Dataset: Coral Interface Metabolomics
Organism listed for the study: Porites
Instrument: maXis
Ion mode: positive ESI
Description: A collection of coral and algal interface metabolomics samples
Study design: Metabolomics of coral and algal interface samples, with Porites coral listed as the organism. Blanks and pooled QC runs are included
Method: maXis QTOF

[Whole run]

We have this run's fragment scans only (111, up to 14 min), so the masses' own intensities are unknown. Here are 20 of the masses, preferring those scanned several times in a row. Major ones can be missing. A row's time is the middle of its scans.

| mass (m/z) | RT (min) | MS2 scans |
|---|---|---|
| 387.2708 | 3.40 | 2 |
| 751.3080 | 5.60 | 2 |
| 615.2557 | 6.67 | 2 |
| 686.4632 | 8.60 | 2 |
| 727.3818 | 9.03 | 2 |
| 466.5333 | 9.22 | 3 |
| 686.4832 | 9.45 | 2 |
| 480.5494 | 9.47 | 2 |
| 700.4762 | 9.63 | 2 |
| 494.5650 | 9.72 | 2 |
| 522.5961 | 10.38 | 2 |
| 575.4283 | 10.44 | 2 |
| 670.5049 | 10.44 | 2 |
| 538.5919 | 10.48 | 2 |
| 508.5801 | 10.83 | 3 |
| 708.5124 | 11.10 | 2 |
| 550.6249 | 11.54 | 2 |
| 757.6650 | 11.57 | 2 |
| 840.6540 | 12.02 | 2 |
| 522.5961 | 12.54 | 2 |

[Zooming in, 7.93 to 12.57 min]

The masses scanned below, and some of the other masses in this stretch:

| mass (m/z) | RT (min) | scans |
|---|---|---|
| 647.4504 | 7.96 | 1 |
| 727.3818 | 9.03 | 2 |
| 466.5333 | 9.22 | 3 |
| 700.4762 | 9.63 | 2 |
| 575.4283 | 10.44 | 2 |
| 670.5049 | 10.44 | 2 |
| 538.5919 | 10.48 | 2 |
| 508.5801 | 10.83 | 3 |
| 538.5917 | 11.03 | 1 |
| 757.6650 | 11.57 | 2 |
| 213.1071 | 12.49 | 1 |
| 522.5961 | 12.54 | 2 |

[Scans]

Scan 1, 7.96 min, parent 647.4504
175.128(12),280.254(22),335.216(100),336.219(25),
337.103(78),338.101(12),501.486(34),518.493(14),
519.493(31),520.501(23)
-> Tentative composition C36H64NaO8+. The call may need more than this one scan. Some main peaks are unassigned, so the spectrum may be mixed.

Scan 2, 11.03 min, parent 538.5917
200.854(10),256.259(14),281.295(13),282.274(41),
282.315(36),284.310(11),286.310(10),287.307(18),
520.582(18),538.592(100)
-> Tentative composition C36H76NO+.

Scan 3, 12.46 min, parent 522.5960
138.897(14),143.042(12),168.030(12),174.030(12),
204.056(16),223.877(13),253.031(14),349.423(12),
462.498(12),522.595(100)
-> Tentative composition C36H76N+. Some main peaks are unassigned, so the spectrum may be mixed.

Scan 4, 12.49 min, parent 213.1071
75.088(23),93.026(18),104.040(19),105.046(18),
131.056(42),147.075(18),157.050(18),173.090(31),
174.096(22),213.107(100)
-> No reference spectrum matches. Formula: undetermined.

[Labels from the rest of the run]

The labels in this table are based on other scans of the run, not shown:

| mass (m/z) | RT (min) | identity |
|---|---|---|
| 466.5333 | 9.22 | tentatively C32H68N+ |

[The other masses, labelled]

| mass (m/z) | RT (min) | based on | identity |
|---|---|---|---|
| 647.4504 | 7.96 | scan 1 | tentatively C36H64NaO8+ (the spectrum may be mixed) |
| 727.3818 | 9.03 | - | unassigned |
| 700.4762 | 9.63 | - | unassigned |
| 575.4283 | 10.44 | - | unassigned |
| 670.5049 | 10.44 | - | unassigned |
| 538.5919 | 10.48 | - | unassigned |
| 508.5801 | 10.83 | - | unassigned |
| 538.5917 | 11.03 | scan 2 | tentatively C36H76NO+ |
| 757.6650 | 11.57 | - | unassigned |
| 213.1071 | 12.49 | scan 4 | unassigned |
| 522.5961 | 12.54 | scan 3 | tentatively C36H76N+ (the spectrum may be mixed) |